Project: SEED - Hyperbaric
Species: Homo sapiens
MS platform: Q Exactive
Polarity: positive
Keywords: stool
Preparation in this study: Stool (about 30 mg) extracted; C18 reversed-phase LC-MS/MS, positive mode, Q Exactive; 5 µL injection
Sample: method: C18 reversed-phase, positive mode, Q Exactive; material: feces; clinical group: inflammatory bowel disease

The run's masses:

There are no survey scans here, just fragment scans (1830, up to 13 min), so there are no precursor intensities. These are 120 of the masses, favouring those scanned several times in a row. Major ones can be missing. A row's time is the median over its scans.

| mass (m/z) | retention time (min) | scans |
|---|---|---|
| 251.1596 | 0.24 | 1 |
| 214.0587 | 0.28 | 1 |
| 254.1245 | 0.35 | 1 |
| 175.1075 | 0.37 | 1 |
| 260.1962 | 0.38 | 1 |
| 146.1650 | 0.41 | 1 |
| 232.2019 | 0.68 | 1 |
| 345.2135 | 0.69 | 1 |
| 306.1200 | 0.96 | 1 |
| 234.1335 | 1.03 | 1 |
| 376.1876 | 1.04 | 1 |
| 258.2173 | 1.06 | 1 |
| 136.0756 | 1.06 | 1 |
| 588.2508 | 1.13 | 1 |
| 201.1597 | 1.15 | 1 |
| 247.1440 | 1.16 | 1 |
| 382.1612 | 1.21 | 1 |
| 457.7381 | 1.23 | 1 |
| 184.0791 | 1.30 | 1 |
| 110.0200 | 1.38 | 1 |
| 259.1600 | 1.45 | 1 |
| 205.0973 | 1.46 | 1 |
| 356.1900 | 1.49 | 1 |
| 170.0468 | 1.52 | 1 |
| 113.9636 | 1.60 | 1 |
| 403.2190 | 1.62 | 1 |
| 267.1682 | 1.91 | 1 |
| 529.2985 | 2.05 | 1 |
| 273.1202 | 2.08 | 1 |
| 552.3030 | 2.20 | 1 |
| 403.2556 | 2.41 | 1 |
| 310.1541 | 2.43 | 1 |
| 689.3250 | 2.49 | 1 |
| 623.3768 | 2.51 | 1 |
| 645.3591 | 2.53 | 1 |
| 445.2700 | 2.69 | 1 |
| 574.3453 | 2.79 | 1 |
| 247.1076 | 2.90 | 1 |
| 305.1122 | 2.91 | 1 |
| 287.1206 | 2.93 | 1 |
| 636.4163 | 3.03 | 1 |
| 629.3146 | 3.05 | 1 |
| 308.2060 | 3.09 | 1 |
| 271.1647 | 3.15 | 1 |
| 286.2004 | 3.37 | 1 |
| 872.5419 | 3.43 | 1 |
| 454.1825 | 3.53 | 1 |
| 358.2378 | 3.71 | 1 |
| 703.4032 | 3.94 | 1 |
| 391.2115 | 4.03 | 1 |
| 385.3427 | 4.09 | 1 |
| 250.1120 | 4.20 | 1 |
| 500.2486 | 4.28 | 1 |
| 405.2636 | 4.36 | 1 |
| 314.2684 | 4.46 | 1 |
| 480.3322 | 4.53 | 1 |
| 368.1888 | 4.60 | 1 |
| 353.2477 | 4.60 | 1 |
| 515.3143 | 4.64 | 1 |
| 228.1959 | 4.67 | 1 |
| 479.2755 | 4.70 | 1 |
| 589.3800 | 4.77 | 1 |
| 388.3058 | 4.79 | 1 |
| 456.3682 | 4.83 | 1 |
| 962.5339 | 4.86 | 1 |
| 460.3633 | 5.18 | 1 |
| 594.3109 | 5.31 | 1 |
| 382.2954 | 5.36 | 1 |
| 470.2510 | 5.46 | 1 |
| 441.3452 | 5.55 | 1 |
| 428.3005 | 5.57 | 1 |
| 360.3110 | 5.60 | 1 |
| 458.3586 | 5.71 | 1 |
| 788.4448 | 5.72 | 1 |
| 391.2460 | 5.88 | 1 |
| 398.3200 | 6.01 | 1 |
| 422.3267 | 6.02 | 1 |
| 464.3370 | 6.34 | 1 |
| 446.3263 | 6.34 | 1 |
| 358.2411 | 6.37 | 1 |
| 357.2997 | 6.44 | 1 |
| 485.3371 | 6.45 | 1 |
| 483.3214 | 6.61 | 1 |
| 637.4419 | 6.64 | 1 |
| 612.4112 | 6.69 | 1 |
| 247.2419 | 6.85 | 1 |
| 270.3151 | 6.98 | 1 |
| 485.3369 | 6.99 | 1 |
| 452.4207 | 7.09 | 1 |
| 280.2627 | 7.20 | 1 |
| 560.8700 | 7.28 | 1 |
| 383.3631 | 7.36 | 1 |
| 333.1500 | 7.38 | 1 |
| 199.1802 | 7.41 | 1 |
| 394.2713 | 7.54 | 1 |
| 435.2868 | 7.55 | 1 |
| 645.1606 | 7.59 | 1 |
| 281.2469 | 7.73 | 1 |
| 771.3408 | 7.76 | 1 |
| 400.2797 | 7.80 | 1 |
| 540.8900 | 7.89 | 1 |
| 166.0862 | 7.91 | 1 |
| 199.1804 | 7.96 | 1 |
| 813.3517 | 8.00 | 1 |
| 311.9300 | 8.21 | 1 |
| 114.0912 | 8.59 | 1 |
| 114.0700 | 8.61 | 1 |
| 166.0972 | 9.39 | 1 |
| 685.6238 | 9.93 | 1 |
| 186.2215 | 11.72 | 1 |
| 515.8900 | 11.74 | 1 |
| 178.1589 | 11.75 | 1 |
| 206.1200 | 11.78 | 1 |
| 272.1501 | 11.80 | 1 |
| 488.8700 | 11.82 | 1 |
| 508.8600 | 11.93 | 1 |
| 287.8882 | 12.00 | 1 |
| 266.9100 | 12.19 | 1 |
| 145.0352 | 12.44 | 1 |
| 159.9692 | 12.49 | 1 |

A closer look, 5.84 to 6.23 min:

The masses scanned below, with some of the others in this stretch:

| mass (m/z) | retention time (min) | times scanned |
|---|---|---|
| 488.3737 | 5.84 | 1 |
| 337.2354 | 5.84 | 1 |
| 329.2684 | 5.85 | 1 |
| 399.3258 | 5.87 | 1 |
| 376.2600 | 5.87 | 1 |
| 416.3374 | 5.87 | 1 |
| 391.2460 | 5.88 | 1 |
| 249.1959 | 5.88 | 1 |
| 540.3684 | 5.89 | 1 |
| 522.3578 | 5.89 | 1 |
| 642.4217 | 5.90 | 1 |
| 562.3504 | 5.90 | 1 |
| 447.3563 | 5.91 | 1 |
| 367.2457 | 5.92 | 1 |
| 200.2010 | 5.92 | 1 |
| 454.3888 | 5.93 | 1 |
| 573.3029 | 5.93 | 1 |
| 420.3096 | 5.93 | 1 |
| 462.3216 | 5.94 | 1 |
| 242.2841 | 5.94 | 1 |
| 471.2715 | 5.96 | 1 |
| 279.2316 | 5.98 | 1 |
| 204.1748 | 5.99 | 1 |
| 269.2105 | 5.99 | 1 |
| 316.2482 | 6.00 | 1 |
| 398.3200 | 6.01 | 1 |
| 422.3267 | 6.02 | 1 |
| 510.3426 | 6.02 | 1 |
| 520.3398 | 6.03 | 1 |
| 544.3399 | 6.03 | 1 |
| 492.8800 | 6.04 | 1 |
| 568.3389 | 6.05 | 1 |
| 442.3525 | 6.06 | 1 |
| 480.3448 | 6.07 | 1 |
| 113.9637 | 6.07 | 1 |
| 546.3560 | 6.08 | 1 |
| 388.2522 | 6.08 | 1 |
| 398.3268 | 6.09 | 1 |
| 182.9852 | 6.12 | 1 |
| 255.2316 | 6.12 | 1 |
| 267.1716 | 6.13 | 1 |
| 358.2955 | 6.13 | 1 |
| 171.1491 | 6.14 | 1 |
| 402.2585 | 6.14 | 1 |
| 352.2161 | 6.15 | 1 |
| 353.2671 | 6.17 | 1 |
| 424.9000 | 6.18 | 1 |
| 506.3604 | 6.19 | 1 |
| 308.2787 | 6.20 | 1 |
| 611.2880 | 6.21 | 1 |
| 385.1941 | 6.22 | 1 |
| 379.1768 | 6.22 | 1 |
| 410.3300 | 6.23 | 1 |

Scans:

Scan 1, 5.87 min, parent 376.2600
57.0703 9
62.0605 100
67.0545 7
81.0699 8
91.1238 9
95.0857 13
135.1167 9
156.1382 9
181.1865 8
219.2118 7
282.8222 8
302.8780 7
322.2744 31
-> Small ions: 156.1382 C9H18NO+, 135.1167 C10H15+, 95.0857 C7H11+, 81.0699 C6H9+, 67.0545 C5H7+, 62.0605 C2H8NO+, 57.0703 C4H9+. No confident formula. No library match.

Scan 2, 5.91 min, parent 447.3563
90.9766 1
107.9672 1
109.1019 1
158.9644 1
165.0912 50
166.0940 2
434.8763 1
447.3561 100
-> Formula candidates: C27H47N2O3+ 0.23. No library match.

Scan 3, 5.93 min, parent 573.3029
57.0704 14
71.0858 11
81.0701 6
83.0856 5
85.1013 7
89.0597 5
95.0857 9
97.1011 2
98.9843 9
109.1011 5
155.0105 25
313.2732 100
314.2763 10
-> Likely the lipid LPI 16:0 (C25H49O12P, [M+H]+). Confidence 0.78.
Fragment ions:
- 57.0704: C4H9+
- 71.0858: C5H11+
- 81.0701: C6H9+
- 83.0856: C6H11+
- 85.1013: C6H13+
- 89.0597: C4H9O2+
- 95.0857: C7H11+
- 98.9843: H4O4P+
- 109.1011: C8H13+
- 155.0105: C3H8O5P+
- 313.2732: C19H37O3+

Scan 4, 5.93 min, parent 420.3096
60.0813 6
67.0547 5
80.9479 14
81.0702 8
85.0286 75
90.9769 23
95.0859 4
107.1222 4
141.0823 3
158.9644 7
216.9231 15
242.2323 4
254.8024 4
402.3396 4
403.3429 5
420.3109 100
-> Tentatively the lipid CAR 16:1 (C23H43NO4, [M+Na]+). Another ion of the same compound would help confirm this. Confidence 0.60.
Fragment ions:
- 60.0813: C3H10N+
- 67.0547: C5H7+
- 81.0702: C6H9+
- 85.0286: C4H5O2+
- 95.0859: C7H11+
- 420.3109: C23H43NNaO4+ precursor

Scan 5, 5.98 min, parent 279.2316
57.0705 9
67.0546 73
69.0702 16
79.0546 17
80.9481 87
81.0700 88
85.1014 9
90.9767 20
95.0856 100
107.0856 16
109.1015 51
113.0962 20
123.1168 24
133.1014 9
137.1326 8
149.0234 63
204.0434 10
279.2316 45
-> Tentatively the lipid FA 18:2;O (C18H32O3, [M+H-H2O]+). Confidence 0.54.
Fragment ions:
- 57.0705: C4H9+
- 67.0546: C5H7+
- 69.0702: C5H9+
- 79.0546: C6H7+
- 81.0700: C6H9+
- 85.1014: C6H13+
- 95.0856: C7H11+
- 107.0856: C8H11+
- 109.1015: C8H13+
- 113.0962: C7H13O+
- 123.1168: C9H15+
- 133.1014: C10H13+
- 137.1326: C10H17+
- 279.2316: C18H31O2+ precursor

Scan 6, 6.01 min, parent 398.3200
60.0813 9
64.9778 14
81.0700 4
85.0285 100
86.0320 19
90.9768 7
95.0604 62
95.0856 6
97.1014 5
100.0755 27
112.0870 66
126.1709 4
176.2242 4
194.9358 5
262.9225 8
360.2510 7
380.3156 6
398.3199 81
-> Small ions: 112.0870 C5H10N3+, 100.0755 C5H10NO+, 97.1014 C7H13+, 95.0856 C7H11+, 95.0604 C5H7N2+, 85.0285 C4H5O2+, 60.0813 C3H10N+. Commonly read as 85.0285 (the acylcarnitine marker), though other structures fit. No confident formula. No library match.

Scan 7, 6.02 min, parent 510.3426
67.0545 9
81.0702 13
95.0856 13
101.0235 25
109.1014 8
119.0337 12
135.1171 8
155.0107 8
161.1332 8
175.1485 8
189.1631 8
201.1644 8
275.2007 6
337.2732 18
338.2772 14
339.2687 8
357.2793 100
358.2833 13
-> Level 3: C28H44O7 | [M+NH4]+ | CC(CCC(=O)O)C1CCC2C3C(O)CC4CC(OC(=O)CCC(=O)O)CCC4(C)C3CCC12C or isomer.
Fragment ions:
- 81.0702: C6H9+
- 95.0856: C7H11+
- 101.0235: C4H5O3+
- 109.1014: C8H13+
- 119.0337: C4H7O4+
- 135.1171: C10H15+
- 161.1332: C12H17+
- 175.1485: C13H19+
- 189.1631: C14H21+
- 201.1644: C15H21+
- 275.2007: C18H27O2+
- 357.2793: C24H37O2+

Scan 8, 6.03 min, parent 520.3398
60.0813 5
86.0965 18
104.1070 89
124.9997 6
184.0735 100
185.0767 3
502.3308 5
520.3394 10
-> Fragments are those of a lysophosphatidylcholine. Mass fits LPC 18:2, C26H50NO7P, as [M+H]+.
Fragment ions:
- 60.0813: C3H10N+
- 86.0965: C5H12N+
- 104.1070: C5H14NO+
- 124.9997: C2H6O4P+
- 184.0735: C5H15NO4P+
- 502.3308: C26H49NO6P+
- 520.3394: C26H51NO7P+ precursor

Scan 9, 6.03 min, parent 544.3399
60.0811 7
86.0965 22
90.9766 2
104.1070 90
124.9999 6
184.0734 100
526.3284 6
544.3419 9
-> LPC 20:4, C28H50NO7P, [M+H]+; lysophosphatidylcholine by its class-specific fragments.
Fragment ions:
- 60.0811: C3H10N+
- 86.0965: C5H12N+
- 104.1070: C5H14NO+
- 124.9999: C2H6O4P+
- 184.0734: C5H15NO4P+
- 526.3284: C28H49NO6P+
- 544.3419: C28H51NO7P+ precursor

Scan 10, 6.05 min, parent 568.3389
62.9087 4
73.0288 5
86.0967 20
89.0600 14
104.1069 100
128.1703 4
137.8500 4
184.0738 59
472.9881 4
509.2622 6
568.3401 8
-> Fragments are those of a lysophosphatidylcholine. Mass fits LPC 22:6, C30H50NO7P, as [M+H]+.
Fragment ions:
- 73.0288: C3H5O2+
- 86.0967: C5H12N+
- 104.1069: C5H14NO+
- 184.0738: C5H15NO4P+
- 568.3401: C30H51NO7P+ precursor

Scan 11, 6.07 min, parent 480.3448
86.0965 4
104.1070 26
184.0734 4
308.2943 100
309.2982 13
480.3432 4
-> Ion C24H51NO6P+, likely [M+H]+ of C24H50NO6P; structure open. Confidence 0.89.
Fragment ions:
- 104.1070: C5H14NO+
- 184.0734: C5H15NO4P+
- 308.2943: C20H38NO+
- 480.3432: C24H51NO6P+ precursor

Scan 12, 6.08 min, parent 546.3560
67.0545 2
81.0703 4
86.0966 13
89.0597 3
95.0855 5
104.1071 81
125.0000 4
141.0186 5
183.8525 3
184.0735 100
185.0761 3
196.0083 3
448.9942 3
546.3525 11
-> Lipid: LPC 20:3 (C28H52NO7P, [M+H]+).
Fragment ions:
- 86.0966: C5H12N+
- 95.0855: C7H11+
- 104.1071: C5H14NO+
- 125.0000: C2H6O4P+
- 141.0186: C6H5O4+
- 184.0735: C5H15NO4P+
- 546.3525: C28H53NO7P+ precursor

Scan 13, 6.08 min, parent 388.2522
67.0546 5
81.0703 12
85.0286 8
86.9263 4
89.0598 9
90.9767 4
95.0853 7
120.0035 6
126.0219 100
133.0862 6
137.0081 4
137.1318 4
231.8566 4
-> Likely the lipid FA 18:2 amide of taurine (C20H37NO4S, [M+H]+). Confidence 0.75.
Fragment ions:
- 67.0546: C5H7+
- 81.0703: C6H9+
- 85.0286: C4H5O2+
- 95.0853: C7H11+
- 126.0219: C2H8NO3S+
- 137.1318: C10H17+

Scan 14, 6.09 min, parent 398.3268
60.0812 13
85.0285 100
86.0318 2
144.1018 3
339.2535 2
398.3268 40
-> Composition C23H44NO4+; not identified further. Confidence 1.00. Likely class: Fatty Acyls.
Fragment ions:
- 60.0812: C3H10N+
- 85.0285: C4H5O2+
- 398.3268: C23H44NO4+ precursor

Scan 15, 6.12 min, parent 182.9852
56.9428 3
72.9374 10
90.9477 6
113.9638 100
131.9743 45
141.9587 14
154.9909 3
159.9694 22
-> Reads as inorganic or metal-containing ion. Confidence 0.80.

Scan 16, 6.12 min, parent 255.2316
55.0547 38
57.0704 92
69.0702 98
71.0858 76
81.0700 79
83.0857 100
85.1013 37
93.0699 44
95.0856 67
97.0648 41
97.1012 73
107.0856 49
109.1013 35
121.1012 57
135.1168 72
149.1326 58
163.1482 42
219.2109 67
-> Composition C16H31O2+; not identified further. Confidence 1.00. Likely class: Fatty Acyls.
Fragment ions:
- 55.0547: C4H7+
- 57.0704: C4H9+
- 69.0702: C5H9+
- 71.0858: C5H11+
- 81.0700: C6H9+
- 83.0857: C6H11+
- 85.1013: C6H13+
- 93.0699: C7H9+
- 95.0856: C7H11+
- 97.0648: C6H9O+
- 97.1012: C7H13+
- 107.0856: C8H11+
- 109.1013: C8H13+
- 121.1012: C9H13+
- 135.1168: C10H15+
- 219.2109: C16H27+

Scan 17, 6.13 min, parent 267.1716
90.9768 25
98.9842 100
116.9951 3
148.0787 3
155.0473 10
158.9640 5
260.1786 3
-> C12H27O4P, seen as [M+H]+; assigned to Tributyl phosphate, CCCCOP(=O)(OCCCC)OCCCC. Confidence 0.93.
Fragment ions:
- 98.9842: H4O4P+
- 155.0473: C4H12O4P+
Possible structures for C12H27O4P [M+H]+ (probability):
- Tributyl phosphate, CCCCOP(=O)(OCCCC)OCCCC: 0.93
- something else: 0.07

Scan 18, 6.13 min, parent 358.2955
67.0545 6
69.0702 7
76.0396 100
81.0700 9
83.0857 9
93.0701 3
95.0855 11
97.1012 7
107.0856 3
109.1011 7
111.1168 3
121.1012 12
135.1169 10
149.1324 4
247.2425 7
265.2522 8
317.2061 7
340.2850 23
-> Composition C20H40NO4+; not identified further. Confidence 1.00.
Fragment ions:
- 67.0545: C5H7+
- 69.0702: C5H9+
- 76.0396: C2H6NO2+
- 81.0700: C6H9+
- 83.0857: C6H11+
- 95.0855: C7H11+
- 97.1012: C7H13+
- 109.1011: C8H13+
- 121.1012: C9H13+
- 135.1169: C10H15+
- 149.1324: C11H17+
- 247.2425: C18H31+
- 265.2522: C18H33O+
- 340.2850: C20H38NO3+

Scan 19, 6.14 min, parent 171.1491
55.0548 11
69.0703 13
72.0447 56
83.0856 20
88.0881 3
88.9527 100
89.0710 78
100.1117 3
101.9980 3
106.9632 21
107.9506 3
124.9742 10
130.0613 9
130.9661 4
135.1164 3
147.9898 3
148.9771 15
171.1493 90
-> Ion C9H19N2O+, likely [M+H]+ of C9H18N2O; structure open. Confidence 0.87.
Fragment ions:
- 55.0548: C4H7+
- 69.0703: C5H9+
- 72.0447: C3H6NO+
- 83.0856: C6H11+
- 89.0710: C3H9N2O+
- 171.1493: C9H19N2O+ precursor
Possible structures for C9H18N2O [M+H]+ (probability):
- 3-Cyclohexyl-1,1-dimethylurea, CN(C)C(=O)NC1CCCCC1: 0.31
- 1-Cyclohexyl-3-ethylurea, CCNC(=O)NC1CCCCC1: 0.04
- something else: 0.65

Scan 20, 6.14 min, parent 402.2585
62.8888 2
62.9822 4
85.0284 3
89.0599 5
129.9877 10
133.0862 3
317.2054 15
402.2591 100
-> Small ions: 133.0862 C6H13O3+, 89.0599 C4H9O2+, 85.0284 C4H5O2+. Commonly read as 133.0862 (polyethylene glycol unit), 89.0599 (polyethylene glycol unit), though other structures fit. No confident formula. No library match.

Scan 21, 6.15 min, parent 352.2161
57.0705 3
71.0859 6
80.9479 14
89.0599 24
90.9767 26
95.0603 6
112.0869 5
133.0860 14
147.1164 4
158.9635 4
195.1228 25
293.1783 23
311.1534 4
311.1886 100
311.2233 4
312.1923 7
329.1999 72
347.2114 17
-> Small ions: 133.0860 C6H13O3+, 112.0869 C5H10N3+, 95.0603 C5H7N2+, 89.0599 C4H9O2+, 71.0859 C5H11+. Commonly read as 89.0599 (polyethylene glycol unit), though other structures fit. No confident formula. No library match.

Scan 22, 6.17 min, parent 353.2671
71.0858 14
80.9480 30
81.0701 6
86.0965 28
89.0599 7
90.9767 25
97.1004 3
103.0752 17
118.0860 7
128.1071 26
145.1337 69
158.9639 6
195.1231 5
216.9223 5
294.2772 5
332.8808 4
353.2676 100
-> Small ions: 145.1337 C7H17N2O+, 128.1071 C7H14NO+, 118.0860 C5H12NO2+, 103.0752 C5H11O2+, 89.0599 C4H9O2+, 86.0965 C5H12N+, 81.0701 C6H9+, 71.0858 C5H11+. Commonly read as 86.0965 (leucine or isoleucine immonium), though other structures fit. No confident formula. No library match.

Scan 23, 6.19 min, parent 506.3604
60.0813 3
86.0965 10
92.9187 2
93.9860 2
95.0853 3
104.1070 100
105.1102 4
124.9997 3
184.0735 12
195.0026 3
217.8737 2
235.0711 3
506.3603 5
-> Likely the lipid LPC O-18:2 (C26H52NO6P, [M+H]+). Confidence 0.77.
Fragment ions:
- 86.0965: C5H12N+
- 104.1070: C5H14NO+
- 184.0735: C5H15NO4P+
- 506.3603: C26H53NO6P+ precursor

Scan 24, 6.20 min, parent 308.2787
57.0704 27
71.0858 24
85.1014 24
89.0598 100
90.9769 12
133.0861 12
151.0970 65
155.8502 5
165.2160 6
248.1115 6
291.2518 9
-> Ion C16H38NO4+, likely [M+NH4]+ of C16H34O4; structure open. Confidence 0.97. Likely class: Organooxygen compounds.
Fragment ions:
- 57.0704: C4H9+
- 71.0858: C5H11+
- 85.1014: C6H13+
- 151.0970: C6H15O4+
Possible structures for C16H34O4 [M+NH4]+ (probability):
- 2-[2-(2-decoxyethoxy)ethoxy]ethanol, CCCCCCCCCCOCCOCCOCCO: 0.49
- 2-[2-[2-(8-methylnonoxy)ethoxy]ethoxy]ethanol, CC(C)CCCCCCCOCCOCCOCCO: 0.14
- 2-[2-[2-(3-methylnonoxy)ethoxy]ethoxy]ethanol, CCCCCCC(C)CCOCCOCCOCCO: 0.06
- 2-[2-[2-(7-methylnonoxy)ethoxy]ethoxy]ethanol, CCC(C)CCCCCCOCCOCCOCCO: 0.04
- something else: 0.27

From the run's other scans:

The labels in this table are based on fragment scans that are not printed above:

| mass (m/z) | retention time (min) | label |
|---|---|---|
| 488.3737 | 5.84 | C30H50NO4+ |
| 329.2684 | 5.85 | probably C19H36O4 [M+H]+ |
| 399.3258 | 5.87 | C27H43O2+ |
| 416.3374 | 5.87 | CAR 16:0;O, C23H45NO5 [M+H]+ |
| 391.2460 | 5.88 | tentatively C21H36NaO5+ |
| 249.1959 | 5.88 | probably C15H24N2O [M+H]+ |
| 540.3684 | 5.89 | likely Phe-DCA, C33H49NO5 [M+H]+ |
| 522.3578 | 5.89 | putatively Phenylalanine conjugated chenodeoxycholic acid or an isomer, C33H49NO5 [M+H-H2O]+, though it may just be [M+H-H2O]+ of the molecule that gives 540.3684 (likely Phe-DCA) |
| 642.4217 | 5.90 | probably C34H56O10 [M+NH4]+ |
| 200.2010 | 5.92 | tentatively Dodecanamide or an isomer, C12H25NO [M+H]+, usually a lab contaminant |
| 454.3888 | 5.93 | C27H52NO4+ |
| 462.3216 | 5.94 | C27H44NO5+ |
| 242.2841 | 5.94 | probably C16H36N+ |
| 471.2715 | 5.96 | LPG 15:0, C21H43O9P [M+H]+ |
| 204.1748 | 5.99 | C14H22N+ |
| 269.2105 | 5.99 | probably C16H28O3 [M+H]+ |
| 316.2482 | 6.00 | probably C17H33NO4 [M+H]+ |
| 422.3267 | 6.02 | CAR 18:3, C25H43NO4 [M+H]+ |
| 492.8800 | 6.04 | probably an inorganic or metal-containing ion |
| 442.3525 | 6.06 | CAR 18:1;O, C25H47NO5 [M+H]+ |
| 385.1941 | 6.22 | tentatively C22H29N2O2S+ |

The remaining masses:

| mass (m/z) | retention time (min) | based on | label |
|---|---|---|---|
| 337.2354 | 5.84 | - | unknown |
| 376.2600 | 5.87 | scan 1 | unknown |
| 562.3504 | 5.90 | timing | probably [M+Na]+ of the molecule that gives 540.3684 (likely Phe-DCA) |
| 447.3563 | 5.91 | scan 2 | unknown |
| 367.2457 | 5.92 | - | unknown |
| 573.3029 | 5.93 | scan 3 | likely LPI 16:0, C25H49O12P [M+H]+ |
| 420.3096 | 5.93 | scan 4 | tentatively CAR 16:1, C23H43NO4 [M+Na]+ |
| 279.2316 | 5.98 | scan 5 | tentatively FA 18:2;O, C18H32O3 [M+H-H2O]+ |
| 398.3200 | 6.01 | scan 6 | unknown |
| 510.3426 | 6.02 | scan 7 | tentatively CC(CCC(=O)O)C1CCC2C3C(O)CC4CC(OC(=O)CCC(=O)O)CCC4(C)C3CCC12C or an isomer, C28H44O7 [M+NH4]+ |
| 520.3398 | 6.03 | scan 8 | LPC 18:2, C26H50NO7P [M+H]+ |
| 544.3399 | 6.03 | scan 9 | LPC 20:4, C28H50NO7P [M+H]+ |
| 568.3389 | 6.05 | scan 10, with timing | LPC 22:6, C30H50NO7P [M+H]+, though it may just be [M+Na]+ of the molecule that gives 546.3560 (LPC 20:3) |
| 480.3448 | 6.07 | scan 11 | probably C24H50NO6P [M+H]+ |
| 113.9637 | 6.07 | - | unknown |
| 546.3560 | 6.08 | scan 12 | LPC 20:3, C28H52NO7P [M+H]+ |
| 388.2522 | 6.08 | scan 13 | likely FA 18:2 amide of taurine, C20H37NO4S [M+H]+ |
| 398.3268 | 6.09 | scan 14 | C23H44NO4+ |
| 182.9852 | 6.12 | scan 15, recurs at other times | probably an inorganic or metal-containing ion (perhaps background, or a peak's tail) |
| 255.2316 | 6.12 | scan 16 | C16H31O2+ |
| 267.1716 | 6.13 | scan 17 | Tributyl phosphate, C12H27O4P [M+H]+, usually a lab contaminant |
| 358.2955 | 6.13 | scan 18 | C20H40NO4+ |
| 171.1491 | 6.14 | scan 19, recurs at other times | probably C9H18N2O [M+H]+ (perhaps background, or a peak's tail) |
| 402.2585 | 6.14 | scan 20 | unknown |
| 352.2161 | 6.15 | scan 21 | unknown |
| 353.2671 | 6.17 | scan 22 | unknown |
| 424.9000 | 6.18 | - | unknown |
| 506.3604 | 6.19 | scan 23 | likely LPC O-18:2, C26H52NO6P [M+H]+ |
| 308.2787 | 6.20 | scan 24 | probably C16H34O4 [M+NH4]+ |
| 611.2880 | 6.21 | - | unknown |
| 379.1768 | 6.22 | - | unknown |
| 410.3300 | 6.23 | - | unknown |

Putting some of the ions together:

- At 5.89 min, 2 masses probably come from one molecule, likely Phe-DCA (C33H49NO5): 540.3684 [M+H]+ and 562.3504 [M+Na]+.